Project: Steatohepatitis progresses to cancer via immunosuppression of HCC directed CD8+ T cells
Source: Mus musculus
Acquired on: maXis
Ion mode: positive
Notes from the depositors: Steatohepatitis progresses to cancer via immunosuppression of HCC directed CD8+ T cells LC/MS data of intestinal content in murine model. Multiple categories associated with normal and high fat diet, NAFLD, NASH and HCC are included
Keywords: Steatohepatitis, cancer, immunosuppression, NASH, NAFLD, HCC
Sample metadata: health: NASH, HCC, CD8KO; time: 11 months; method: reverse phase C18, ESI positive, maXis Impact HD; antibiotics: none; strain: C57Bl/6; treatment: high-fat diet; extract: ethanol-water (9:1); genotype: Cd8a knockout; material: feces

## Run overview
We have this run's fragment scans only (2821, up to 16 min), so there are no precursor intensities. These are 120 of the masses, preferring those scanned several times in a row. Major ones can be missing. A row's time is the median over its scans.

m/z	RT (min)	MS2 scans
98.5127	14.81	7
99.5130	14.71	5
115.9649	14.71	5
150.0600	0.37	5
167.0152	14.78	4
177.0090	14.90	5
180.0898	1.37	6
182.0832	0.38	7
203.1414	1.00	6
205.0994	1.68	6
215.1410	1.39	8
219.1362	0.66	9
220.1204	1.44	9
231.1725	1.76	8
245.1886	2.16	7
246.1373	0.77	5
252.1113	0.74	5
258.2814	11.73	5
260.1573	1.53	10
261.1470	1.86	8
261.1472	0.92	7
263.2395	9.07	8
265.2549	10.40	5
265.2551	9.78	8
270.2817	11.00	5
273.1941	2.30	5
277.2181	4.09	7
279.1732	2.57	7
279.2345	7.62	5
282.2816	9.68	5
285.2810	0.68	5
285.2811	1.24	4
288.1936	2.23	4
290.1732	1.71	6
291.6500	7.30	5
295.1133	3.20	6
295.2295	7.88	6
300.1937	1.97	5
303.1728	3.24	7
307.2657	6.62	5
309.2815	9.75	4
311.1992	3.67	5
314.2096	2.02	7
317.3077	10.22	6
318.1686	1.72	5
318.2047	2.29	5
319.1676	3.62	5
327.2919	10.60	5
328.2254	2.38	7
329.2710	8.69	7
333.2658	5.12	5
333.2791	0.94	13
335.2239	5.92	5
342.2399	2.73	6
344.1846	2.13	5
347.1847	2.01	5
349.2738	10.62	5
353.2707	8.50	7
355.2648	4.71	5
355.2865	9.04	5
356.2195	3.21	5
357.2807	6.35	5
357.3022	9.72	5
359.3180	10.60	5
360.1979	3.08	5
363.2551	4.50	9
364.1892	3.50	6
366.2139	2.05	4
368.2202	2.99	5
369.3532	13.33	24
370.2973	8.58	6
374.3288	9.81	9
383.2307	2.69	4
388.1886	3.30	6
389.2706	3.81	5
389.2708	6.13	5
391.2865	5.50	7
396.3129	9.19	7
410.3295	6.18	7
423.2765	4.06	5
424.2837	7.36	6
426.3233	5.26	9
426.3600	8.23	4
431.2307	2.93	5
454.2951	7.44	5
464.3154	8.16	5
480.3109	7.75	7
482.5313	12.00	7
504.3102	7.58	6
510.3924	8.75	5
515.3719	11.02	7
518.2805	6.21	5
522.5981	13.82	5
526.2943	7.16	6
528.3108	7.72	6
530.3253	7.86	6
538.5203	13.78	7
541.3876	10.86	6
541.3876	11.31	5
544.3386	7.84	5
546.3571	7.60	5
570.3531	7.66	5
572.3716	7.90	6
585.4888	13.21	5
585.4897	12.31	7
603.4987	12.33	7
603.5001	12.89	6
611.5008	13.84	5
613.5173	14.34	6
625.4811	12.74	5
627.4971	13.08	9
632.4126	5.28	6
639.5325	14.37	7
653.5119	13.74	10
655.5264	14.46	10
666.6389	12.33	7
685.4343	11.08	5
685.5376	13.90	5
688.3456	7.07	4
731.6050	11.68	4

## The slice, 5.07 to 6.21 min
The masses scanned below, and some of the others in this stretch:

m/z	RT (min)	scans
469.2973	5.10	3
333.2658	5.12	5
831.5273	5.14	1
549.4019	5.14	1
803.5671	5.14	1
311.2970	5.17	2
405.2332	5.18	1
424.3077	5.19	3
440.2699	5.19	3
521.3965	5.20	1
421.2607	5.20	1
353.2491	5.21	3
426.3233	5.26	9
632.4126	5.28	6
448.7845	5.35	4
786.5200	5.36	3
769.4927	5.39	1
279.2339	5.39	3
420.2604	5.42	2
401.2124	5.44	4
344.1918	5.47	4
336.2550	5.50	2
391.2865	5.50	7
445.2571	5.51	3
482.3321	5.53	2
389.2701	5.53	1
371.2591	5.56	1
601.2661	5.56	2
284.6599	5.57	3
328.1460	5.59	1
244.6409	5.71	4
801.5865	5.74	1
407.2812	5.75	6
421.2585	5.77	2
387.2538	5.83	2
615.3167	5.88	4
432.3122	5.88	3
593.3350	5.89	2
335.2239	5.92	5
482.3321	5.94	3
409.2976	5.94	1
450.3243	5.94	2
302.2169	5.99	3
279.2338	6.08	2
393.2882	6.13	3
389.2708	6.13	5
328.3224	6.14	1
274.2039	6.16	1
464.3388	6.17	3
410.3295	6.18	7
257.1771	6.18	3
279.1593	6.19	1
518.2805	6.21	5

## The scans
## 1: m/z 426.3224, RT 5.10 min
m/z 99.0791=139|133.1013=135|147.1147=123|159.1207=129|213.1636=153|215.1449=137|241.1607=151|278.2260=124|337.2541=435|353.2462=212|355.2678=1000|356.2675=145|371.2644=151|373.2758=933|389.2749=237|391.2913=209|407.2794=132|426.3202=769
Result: Likely formula C24H40O5 ([M+NH4]+, ion C24H44NO5+). Confidence 0.75. Likely class: Steroids and steroid derivatives.
Assigned peaks: 426.3202 C24H44NO5+ precursor; 373.2758 C24H37O3+ (2 H2O + NH3 lost); 355.2678 C24H35O2+; 337.2541 C24H33O+; 215.1449 C15H19O+; 213.1636 C16H21+; 133.1013 C10H13+; 99.0791 C6H11O+
Candidates for C24H40O5 [M+NH4]+, with the chance of each: Muricholic acid, CC(CCC(=O)O)C1CCC2C3C(O)C(O)C4CC(O)CCC4(C)C3CCC12C, p=26%; 1,3,12-Trihydroxycholan-24-oic acid, CC(CCC(=O)O)C1CCC2C3CCC4CC(O)CC(O)C4(C)C3CC(O)C12C, p=4%; 1beta,3alpha,7alpha-Trihydroxy-5beta-cholan-24-oic Acid, CC(CCC(=O)O)C1CCC2C3C(O)CC4CC(O)CC(O)C4(C)C3CCC12C, p=3%; not listed, p=67%

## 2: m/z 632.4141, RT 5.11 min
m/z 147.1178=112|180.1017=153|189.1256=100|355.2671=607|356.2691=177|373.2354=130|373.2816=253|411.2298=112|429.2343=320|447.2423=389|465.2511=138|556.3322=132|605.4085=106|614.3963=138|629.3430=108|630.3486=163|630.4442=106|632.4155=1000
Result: Mass differences fit HCN to 605.4085.

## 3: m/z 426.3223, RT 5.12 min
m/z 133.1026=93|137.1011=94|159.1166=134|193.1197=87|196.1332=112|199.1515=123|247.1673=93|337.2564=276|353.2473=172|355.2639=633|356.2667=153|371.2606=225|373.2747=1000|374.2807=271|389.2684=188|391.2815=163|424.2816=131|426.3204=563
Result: [M+NH4]+ of C24H40O5; a weak lead is cholic acid, CC(CCC(=O)O)C1CCC2C3C(O)CC4CC(O)CCC4(C)C3CC(O)C12C or something close to it. Confidence 0.56. Likely class: Steroids and steroid derivatives.
Assigned peaks: 426.3204 C24H44NO5+ precursor; 373.2747 C24H37O3+ (2 H2O + NH3 lost); 355.2639 C24H35O2+; 337.2564 C24H33O+; 199.1515 C15H19+; 196.1332 C11H18NO2+; 159.1166 C12H15+; 133.1026 C10H13+

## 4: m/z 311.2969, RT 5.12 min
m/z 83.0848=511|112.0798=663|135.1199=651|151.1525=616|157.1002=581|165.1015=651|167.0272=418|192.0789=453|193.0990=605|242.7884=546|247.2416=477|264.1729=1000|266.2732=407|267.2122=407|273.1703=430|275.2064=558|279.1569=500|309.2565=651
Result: Best ion formula, uncertain: C20H39O2+. This scan alone may not settle the call.

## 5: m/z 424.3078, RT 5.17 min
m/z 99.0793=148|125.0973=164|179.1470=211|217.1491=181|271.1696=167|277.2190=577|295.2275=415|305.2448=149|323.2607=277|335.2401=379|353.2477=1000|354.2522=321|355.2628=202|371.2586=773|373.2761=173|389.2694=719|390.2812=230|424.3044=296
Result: Likely 7-Ketodeoxycholic acid, CC(CCC(=O)O)C1CCC2C3C(=O)CC4CC(O)CCC4(C)C3CC(O)C12C or a close isomer (C24H38O5, [M+NH4]+). Confidence 0.81. Likely class: Steroids and steroid derivatives.
Assigned peaks: 424.3044 C24H42NO5+ precursor; 389.2694 C24H37O4+ (H2O + NH3 lost); 371.2586 C24H35O3+ (2 H2O + NH3 lost); 353.2477 C24H33O2+; 335.2401 C24H31O+; 323.2607 C20H35O3+ (C4H7NO2 lost); 295.2275 C18H31O3+ (C6H11NO2 lost); 277.2190 C18H29O2+ (C6H13NO3 lost); 125.0973 C8H13O+; 99.0793 C6H11O+
Candidates for C24H38O5 [M+NH4]+, with the chance of each: 7-Ketodeoxycholic acid, CC(CCC(=O)O)C1CCC2C3C(=O)CC4CC(O)CCC4(C)C3CC(O)C12C, p=37%; CC(CCC(=O)O)C1CCC2C3C(=O)C(O)C4CC(O)CCC4(C)C3CCC12C, p=6%; 3alpha,12beta-Dihydroxy-11-oxo-5beta-cholan-24-oic Acid, CC(CCC(=O)O)C1CCC2C3CCC4CC(O)CCC4(C)C3C(=O)C(O)C12C, p=5%; CC(CCC(=O)O)C1CCC2C3C(=O)CC4CC(O)CCC4(C)C3C(O)CC12C, p=3%; not listed, p=49%

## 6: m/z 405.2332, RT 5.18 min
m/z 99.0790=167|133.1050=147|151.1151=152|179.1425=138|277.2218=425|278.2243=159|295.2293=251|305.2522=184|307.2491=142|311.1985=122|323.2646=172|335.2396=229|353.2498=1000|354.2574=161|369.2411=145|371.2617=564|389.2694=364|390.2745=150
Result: Best ion formula, uncertain: C17H33N4O7+. This spectrum alone may not be enough to confirm it. Some main peaks are unassigned, so the spectrum may be mixed.

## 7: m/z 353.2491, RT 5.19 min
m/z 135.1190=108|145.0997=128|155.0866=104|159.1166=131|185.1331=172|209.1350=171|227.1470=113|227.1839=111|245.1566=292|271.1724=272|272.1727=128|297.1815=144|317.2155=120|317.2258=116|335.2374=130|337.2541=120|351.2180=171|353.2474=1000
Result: Best ion formula, uncertain: C24H33O2+. Possibly formed in the source. Confidence 0.83.
Assigned peaks: 353.2474 C24H33O2+ precursor; 335.2374 C24H31O+ (H2O lost); 317.2258 C24H29+ (2 H2O lost); 271.1724 C18H23O2+ (C6H10 lost); 245.1566 C16H21O2+ (C8H12 lost); 227.1470 C16H19O+ (C8H14O lost); 209.1350 C16H17+ (C8H16O2 lost); 185.1331 C14H17+ (C10H16O2 lost); 159.1166 C12H15+ (C12H18O2 lost); 155.0866 C12H11+ (C12H22O2 lost); 135.1190 C10H15+

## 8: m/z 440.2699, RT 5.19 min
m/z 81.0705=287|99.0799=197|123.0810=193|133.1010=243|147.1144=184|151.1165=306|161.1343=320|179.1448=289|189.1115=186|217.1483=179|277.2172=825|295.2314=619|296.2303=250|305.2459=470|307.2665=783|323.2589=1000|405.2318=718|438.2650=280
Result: Best ion formula, uncertain: C20H42NO7S+. Another ion of the same compound would help confirm this. Confidence 0.52.
Assigned peaks: 405.2318 C20H37O6S+ (H2O + NH3 lost); 295.2314 C18H31O3+; 277.2172 C18H29O2+; 189.1115 C9H17O4+; 179.1448 C12H19O+; 161.1343 C12H17+; 133.1010 C10H13+; 123.0810 C8H11O+; 99.0799 C6H11O+; 81.0705 C6H9+

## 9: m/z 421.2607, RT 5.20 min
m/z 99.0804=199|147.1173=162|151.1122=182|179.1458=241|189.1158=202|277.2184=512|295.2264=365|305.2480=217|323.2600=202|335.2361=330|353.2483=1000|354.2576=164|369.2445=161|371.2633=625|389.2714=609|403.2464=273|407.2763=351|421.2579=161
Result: Best ion formula, uncertain: C24H37O6+.

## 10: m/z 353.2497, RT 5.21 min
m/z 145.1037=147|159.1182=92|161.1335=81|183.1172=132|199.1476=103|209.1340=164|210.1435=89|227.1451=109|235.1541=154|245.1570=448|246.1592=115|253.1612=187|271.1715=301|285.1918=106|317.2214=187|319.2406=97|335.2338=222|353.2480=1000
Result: Best ion formula, uncertain: C24H33O2+. Possibly formed in the source. Confidence 0.74.
Assigned peaks: 353.2480 C24H33O2+ precursor; 271.1715 C18H23O2+ (C6H10 lost); 253.1612 C18H21O+ (C6H12O lost); 245.1570 C16H21O2+ (C8H12 lost); 227.1451 C16H19O+ (C8H14O lost); 209.1340 C16H17+ (C8H16O2 lost); 199.1476 C15H19+ (C9H14O2 lost); 183.1172 C14H15+ (C10H18O2 lost); 161.1335 C12H17+ (C12H16O2 lost); 159.1182 C12H15+ (C12H18O2 lost); 145.1037 C11H13+

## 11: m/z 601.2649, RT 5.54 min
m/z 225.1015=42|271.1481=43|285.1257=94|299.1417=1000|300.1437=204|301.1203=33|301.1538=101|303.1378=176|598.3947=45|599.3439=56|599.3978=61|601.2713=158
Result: Likely formula C33H36N4O7 ([M+H]+, ion C33H37N4O7+). Confidence 0.91. Likely class: Tetrapyrroles and derivatives.

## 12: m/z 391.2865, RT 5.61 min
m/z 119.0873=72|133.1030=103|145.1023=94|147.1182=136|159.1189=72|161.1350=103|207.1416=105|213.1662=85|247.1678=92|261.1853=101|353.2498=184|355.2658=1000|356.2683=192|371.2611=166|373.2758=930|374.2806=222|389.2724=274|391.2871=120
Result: Ion formula C24H39O4+; adduct and structure open. Confidence 1.00.
Assigned peaks: 391.2871 C24H39O4+ precursor; 373.2758 C24H37O3+ (H2O lost); 355.2658 C24H35O2+ (2 H2O lost); 261.1853 C17H25O2+ (C7H14O2 lost); 247.1678 C16H23O2+ (C8H16O2 lost); 213.1662 C16H21+ (C8H18O4 lost); 161.1350 C12H17+; 159.1189 C12H15+; 147.1182 C11H15+; 145.1023 C11H13+; 133.1030 C10H13+; 119.0873 C9H11+

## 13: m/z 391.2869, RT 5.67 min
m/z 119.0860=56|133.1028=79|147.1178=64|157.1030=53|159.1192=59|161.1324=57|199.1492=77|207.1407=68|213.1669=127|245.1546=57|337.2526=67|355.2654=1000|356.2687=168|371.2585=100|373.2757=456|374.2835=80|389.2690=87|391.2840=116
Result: Ion formula C24H39O4+; adduct and structure open. Confidence 1.00. Likely class: Steroids and steroid derivatives.
Assigned peaks: 391.2840 C24H39O4+ precursor; 373.2757 C24H37O3+ (H2O lost); 355.2654 C24H35O2+ (2 H2O lost); 337.2526 C24H33O+ (3 H2O lost); 245.1546 C16H21O2+ (C8H18O2 lost); 213.1669 C16H21+ (C8H18O4 lost); 207.1407 C13H19O2+ (C11H20O2 lost); 199.1492 C15H19+ (C9H20O4 lost); 161.1324 C12H17+; 159.1192 C12H15+; 157.1030 C12H13+; 147.1178 C11H15+; 133.1028 C10H13+; 119.0860 C9H11+

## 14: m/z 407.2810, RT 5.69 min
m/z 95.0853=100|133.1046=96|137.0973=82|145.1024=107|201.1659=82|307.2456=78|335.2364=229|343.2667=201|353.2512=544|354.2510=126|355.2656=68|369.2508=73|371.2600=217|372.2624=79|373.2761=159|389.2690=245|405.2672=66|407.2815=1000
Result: Ion formula C24H39O5+; adduct and structure open. Confidence 0.99.
Assigned peaks: 407.2815 C24H39O5+ precursor; 389.2690 C24H37O4+ (H2O lost); 371.2600 C24H35O3+ (2 H2O lost); 353.2512 C24H33O2+ (3 H2O lost); 343.2667 C23H35O2+ (CH2O2 + H2O lost); 335.2364 C24H31O+; 307.2456 C23H31+; 201.1659 C15H21+; 145.1024 C11H13+; 137.0973 C9H13O+; 95.0853 C7H11+

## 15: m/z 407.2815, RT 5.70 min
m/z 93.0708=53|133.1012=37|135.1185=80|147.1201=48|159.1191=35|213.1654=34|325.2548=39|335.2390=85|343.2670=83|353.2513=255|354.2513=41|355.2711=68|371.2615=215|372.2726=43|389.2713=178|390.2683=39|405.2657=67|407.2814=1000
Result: Likely formula C24H38O5 ([M+H]+, ion C24H39O5+). Confidence 0.91.
Assigned peaks: 407.2814 C24H39O5+ precursor; 389.2713 C24H37O4+ (H2O lost); 371.2615 C24H35O3+ (2 H2O lost); 353.2513 C24H33O2+ (3 H2O lost); 343.2670 C23H35O2+ (CH2O2 + H2O lost); 335.2390 C24H31O+; 325.2548 C23H33O+; 213.1654 C16H21+ (C8H18O5 lost); 159.1191 C12H15+; 135.1185 C10H15+; 133.1012 C10H13+; 93.0708 C7H9+
Candidates for C24H38O5 [M+H]+, with the chance of each: 3alpha,12beta-Dihydroxy-11-oxo-5beta-cholan-24-oic Acid, CC(CCC(=O)O)C1CCC2C3CCC4CC(O)CCC4(C)C3C(=O)C(O)C12C, p=5%; 3alpha,9alpha-Dihydroxy-11-oxo-5beta-cholan-24-oic Acid, CC(CCC(=O)O)C1CCC2C3CCC4CC(O)CCC4(C)C3(O)C(=O)CC12C, p=5%; CC(CCC(=O)O)C1CCC2C3C(O)C(=O)C4CC(O)CCC4(C)C3CCC12C, p=4%; not listed, p=86%

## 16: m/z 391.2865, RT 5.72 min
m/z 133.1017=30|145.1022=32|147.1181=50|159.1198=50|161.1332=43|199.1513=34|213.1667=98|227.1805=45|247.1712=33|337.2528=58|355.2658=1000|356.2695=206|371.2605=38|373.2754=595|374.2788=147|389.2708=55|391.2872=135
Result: Ion formula C24H39O4+; adduct and structure open. Confidence 1.00. Likely class: Steroids and steroid derivatives.
Assigned peaks: 391.2872 C24H39O4+ precursor; 373.2754 C24H37O3+ (H2O lost); 355.2658 C24H35O2+ (2 H2O lost); 337.2528 C24H33O+ (3 H2O lost); 227.1805 C17H23+ (C7H16O4 lost); 213.1667 C16H21+ (C8H18O4 lost); 161.1332 C12H17+; 147.1181 C11H15+

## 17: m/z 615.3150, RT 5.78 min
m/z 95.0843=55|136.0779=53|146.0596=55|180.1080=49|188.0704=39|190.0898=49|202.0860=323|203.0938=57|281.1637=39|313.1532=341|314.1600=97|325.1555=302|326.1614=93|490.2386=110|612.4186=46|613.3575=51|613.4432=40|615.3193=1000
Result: Best ion formula, uncertain: C33H44N4NaO6+. Confidence 0.56.
Assigned peaks: 615.3193 C33H44N4NaO6+ precursor; 136.0779 C8H10NO+
Candidates for C33H44N4O6 [M+Na]+, with the chance of each: Urobilinogen, CCC1=C(C)C(Cc2[nH]c(Cc3[nH]c(CC4NC(=O)C(C)=C4CC)c(C)c3CCC(=O)O)c(CCC(=O)O)c2C)NC1=O, p=47%; not listed, p=53%

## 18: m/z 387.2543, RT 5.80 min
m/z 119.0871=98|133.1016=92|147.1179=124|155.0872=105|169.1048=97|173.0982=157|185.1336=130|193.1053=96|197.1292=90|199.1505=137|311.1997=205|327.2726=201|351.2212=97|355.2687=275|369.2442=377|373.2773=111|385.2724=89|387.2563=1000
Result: Best ion formula, uncertain: C24H35O4+. Confidence 0.86. Likely class: Steroids and steroid derivatives.
Assigned peaks: 387.2563 C24H35O4+ precursor; 369.2442 C24H33O3+ (H2O lost); 311.1997 C21H27O2+ (C3H8O2 lost); 199.1505 C15H19+ (C9H16O4 lost); 185.1336 C14H17+; 173.0982 C12H13O+; 155.0872 C12H11+; 147.1179 C11H15+; 133.1016 C10H13+; 119.0871 C9H11+

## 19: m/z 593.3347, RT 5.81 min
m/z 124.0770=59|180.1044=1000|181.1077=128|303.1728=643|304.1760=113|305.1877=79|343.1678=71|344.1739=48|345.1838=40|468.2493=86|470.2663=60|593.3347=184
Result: [M+H]+ of C33H44N4O6; best candidate, uncertain: Urobilinogen, CCC1=C(C)C(Cc2[nH]c(Cc3[nH]c(CC4NC(=O)C(C)=C4CC)c(C)c3CCC(=O)O)c(CCC(=O)O)c2C)NC1=O. Confidence 0.65. Likely class: Tetrapyrroles and derivatives.
Assigned peaks: 593.3347 C33H45N4O6+ precursor; 468.2493 C26H34N3O5+ (C7H11NO lost); 305.1877 C17H25N2O3+; 180.1044 C10H14NO2+; 124.0770 C7H10NO+
Candidates for C33H44N4O6 [M+H]+, with the chance of each: Urobilinogen, CCC1=C(C)C(Cc2[nH]c(Cc3[nH]c(CC4NC(=O)C(C)=C4CC)c(C)c3CCC(=O)O)c(CCC(=O)O)c2C)NC1=O, p=65%; CCC1=C(C)C(Cc2[nH]c(Cc3[nH]c(CC4NC(=O)C(CC)=C4C)c(C)c3CCC(=O)O)c(CCC(=O)O)c2C)NC1=O, p=6%; not listed, p=29%

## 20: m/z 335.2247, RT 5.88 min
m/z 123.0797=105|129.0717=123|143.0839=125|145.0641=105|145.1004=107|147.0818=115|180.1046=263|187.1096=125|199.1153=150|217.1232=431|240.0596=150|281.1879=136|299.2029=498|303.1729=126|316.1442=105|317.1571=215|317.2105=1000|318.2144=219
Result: Ion formula C20H31O4+; adduct and structure open. Confidence 0.95.
Assigned peaks: 317.2105 C20H29O3+ (H2O lost); 299.2029 C20H27O2+ (2 H2O lost); 217.1232 C14H17O2+ (C6H14O2 lost); 147.0818 C10H11O+ (C10H20O3 lost); 145.1004 C11H13+ (C9H18O4 lost); 145.0641 C10H9O+ (C10H22O3 lost); 129.0717 C10H9+; 123.0797 C8H11O+

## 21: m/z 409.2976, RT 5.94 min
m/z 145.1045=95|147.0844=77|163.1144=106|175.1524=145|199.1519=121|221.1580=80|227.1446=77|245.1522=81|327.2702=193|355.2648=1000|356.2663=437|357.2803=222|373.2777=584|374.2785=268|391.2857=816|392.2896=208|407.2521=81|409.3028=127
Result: Ion formula C24H41O5+; adduct and structure open. Confidence 1.00.
Assigned peaks: 391.2857 C24H39O4+ (H2O lost); 373.2777 C24H37O3+ (2 H2O lost); 355.2648 C24H35O2+ (3 H2O lost); 327.2702 C23H35O+; 163.1144 C11H15O+

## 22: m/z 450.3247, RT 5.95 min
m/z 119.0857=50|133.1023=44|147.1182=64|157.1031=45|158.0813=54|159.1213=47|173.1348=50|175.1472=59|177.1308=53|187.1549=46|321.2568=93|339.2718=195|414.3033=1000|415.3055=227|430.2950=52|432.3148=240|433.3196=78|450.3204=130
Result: Formula C26H43NO5, ion [M+H]+. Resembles Glycoursodeoxycholic acid (CC(CCC(=O)NCC(=O)O)C1CCC2C3C(O)CC4CC(O)CCC4(C)C3CCC12C) but not peak for peak; possibly an isomer. The isomer Glycohyodeoxycholic acid (CC(CCC(=O)NCC(=O)O)C1CCC2C3CC(O)C4CC(O)CCC4(C)C3CCC12C) fits about as well.
Assigned peaks: 450.3204 C26H44NO5+ precursor; 432.3148 C26H42NO4+ (H2O lost); 414.3033 C26H40NO3+ (2 H2O lost); 339.2718 C24H35O+; 321.2568 C24H33+; 175.1472 C13H19+; 173.1348 C13H17+; 158.0813 C7H12NO3+; 147.1182 C11H15+

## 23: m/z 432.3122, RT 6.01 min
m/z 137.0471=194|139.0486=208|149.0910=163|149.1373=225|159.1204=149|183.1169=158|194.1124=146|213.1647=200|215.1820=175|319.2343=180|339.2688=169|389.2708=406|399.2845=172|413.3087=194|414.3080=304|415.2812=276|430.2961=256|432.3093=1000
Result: Ion formula C24H43NNaO4+; adduct and structure open. Another ion of the same compound would help confirm this. Confidence 0.96.
Assigned peaks: 432.3093 C24H43NNaO4+ precursor; 415.2812 C24H40NaO4+ (NH3 lost); 389.2708 C22H38NaO4+ (C2H5N lost); 215.1820 C16H23+

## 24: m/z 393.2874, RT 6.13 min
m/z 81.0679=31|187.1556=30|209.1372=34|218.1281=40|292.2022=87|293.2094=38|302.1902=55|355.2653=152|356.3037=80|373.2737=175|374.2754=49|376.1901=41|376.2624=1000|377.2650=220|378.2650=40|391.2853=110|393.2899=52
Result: Mass differences fit NH3 to 376.2624. Candidate ion formulas, none certain: C21H37N4O3+, score 0.69. If right, neutral C21H36N4O3, [M+H]+. Under C21H37N4O3+: assigned product ions: 376.2624 C21H34N3O3+, 292.2022 C16H26N3O2+.

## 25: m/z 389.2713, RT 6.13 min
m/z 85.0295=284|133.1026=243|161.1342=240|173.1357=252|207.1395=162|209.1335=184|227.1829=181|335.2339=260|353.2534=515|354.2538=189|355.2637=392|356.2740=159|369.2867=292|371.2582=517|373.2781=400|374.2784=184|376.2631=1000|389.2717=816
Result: Best ion formula, uncertain: C24H37O4+. Confidence 0.55.
Assigned peaks: 389.2717 C24H37O4+ precursor; 371.2582 C24H35O3+ (H2O lost); 353.2534 C24H33O2+ (2 H2O lost); 227.1829 C17H23+ (C7H14O4 lost); 209.1335 C16H17+; 207.1395 C13H19O2+ (C11H18O2 lost); 161.1342 C12H17+; 133.1026 C10H13+; 85.0295 C4H5O2+

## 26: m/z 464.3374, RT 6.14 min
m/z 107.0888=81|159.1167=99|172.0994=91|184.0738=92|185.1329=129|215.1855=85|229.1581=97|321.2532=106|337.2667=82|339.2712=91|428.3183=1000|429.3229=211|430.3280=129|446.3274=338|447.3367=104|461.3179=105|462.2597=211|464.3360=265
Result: Ion formula C27H46NO5+; adduct and structure open. Confidence 0.97. Likely class: Steroids and steroid derivatives.
Assigned peaks: 464.3360 C27H46NO5+ precursor; 446.3274 C27H44NO4+ (H2O lost); 428.3183 C27H42NO3+ (2 H2O lost); 339.2712 C24H35O+; 229.1581 C16H21O+; 185.1329 C14H17+; 172.0994 C8H14NO3+; 159.1167 C12H15+
Candidates for C27H45NO5 [M+H]+, with the chance of each: CNCC(=O)C1CC(O)CC2CC(O)C3C4CCC(C(C)CCC(=O)O)C4(C)CCC3C21C, p=6%; CC(CCC(=O)NCCC(=O)O)C1CCC2C3CC(O)C4CC(O)CCC4(C)C3CCC12C (in silico), p=5%; Sarcoursodeoxycholic acid, CC(CCC(=O)N(C)CC(=O)O)C1CCC2C3C(O)CC4CC(O)CCC4(C)C3CCC12C, p=4%; not listed, p=85%

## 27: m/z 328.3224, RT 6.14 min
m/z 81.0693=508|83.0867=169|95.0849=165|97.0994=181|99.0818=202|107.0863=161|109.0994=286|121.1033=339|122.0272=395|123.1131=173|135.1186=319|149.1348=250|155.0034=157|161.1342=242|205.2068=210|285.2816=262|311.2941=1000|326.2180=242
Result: Ion formula C20H42NO2+; adduct and structure open.

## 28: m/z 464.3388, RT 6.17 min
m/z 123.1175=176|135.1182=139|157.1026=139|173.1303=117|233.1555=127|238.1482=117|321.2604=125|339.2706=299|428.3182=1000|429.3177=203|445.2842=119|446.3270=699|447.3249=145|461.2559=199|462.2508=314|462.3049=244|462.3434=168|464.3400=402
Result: Ion formula C27H46NO5+; adduct and structure open. Confidence 0.93. Likely class: Steroids and steroid derivatives.
Assigned peaks: 464.3400 C27H46NO5+ precursor; 446.3270 C27H44NO4+ (H2O lost); 428.3182 C27H42NO3+ (2 H2O lost); 339.2706 C24H35O+; 321.2604 C24H33+; 233.1555 C15H21O2+; 157.1026 C12H13+; 135.1182 C10H15+; 123.1175 C9H15+
Candidates for C27H45NO5 [M+H]+, with the chance of each: CC(CCC(=O)NCCC(=O)O)C1CCC2C3CC(O)C4CC(O)CCC4(C)C3CCC12C (in silico), p=8%; Sarcoursodeoxycholic acid, CC(CCC(=O)N(C)CC(=O)O)C1CCC2C3C(O)CC4CC(O)CCC4(C)C3CCC12C, p=7%; CNCC(=O)C1CC(O)CC2CC(O)C3C4CCC(C(C)CCC(=O)O)C4(C)CCC3C21C, p=7%; not listed, p=78%

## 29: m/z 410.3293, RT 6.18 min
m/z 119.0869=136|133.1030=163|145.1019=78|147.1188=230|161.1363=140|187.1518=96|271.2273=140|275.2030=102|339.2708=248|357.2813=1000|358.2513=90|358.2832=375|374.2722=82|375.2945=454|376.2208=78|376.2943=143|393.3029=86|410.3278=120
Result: Ion formula C24H44NO4+; adduct and structure open. Confidence 0.98. Likely class: Steroids and steroid derivatives.
Assigned peaks: 410.3278 C24H44NO4+ precursor; 393.3029 C24H41O4+ (NH3 lost); 375.2945 C24H39O3+ (H2O + NH3 lost); 357.2813 C24H37O2+ (2 H2O + NH3 lost); 339.2708 C24H35O+; 271.2273 C16H31O3+ (C8H13NO lost); 147.1188 C11H15+; 145.1019 C11H13+; 133.1030 C10H13+; 119.0869 C9H11+

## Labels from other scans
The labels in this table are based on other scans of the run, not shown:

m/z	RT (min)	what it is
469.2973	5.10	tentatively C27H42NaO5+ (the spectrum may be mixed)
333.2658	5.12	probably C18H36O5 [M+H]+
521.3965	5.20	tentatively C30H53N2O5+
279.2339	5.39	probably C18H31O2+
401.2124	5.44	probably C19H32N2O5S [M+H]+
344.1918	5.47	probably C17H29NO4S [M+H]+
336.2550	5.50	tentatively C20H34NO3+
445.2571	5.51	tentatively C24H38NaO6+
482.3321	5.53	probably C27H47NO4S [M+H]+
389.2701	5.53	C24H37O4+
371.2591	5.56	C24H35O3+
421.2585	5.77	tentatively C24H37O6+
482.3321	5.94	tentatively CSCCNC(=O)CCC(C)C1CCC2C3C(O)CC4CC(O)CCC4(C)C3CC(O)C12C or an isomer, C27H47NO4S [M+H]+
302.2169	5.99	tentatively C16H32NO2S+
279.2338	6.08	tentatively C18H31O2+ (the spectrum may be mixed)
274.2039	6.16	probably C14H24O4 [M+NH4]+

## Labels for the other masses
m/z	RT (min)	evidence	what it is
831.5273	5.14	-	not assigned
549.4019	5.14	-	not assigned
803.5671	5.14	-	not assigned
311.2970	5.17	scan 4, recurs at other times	tentatively C20H39O2+ (perhaps background, or a peak's tail)
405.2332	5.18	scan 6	tentatively C17H33N4O7+ (the spectrum may be mixed)
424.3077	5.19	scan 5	likely 7-Ketodeoxycholic acid or an isomer, C24H38O5 [M+NH4]+
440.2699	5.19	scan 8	tentatively C20H42NO7S+
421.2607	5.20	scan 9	tentatively C24H37O6+
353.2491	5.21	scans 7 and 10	tentatively C24H33O2+
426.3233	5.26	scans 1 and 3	tentatively cholic acid or an isomer, C24H40O5 [M+NH4]+
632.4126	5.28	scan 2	not assigned
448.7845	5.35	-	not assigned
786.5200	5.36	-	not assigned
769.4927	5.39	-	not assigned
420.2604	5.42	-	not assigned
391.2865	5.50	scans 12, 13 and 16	C24H39O4+
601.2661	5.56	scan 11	probably C33H36N4O7 [M+H]+
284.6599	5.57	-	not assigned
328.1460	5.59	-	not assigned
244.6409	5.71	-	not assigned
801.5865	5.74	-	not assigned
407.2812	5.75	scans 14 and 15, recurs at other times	probably C24H38O5 [M+H]+ (perhaps background, or a peak's tail)
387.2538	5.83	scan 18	tentatively C24H35O4+
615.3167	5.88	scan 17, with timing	probably [M+Na]+ of the molecule that gives 593.3350 (tentatively Urobilinogen)
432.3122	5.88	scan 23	probably C24H43NNaO4+
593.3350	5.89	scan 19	tentatively Urobilinogen, C33H44N4O6 [M+H]+
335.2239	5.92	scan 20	C20H31O4+
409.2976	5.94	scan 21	C24H41O5+
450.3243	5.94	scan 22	tentatively Glycoursodeoxycholic acid or an isomer, C26H43NO5 [M+H]+
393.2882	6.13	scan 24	not assigned
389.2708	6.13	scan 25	tentatively C24H37O4+
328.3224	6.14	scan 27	probably C20H42NO2+
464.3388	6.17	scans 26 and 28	C27H46NO5+
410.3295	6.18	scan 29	C24H44NO4+
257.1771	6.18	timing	probably [M+H]+ of the molecule that gives 274.2039 (C14H24O4)
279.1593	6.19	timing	probably [M+Na]+ of the molecule that gives 274.2039 (C14H24O4)
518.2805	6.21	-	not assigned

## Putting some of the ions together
- At 5.89 min, 2 masses probably come from one molecule, tentatively Urobilinogen (C33H44N4O6): 593.3350 [M+H]+ and 615.3167 [M+Na]+.
- At 6.16 min, 3 masses probably come from one molecule, C14H24O4: 274.2039 [M+NH4]+, 257.1771 [M+H]+ and 279.1593 [M+Na]+.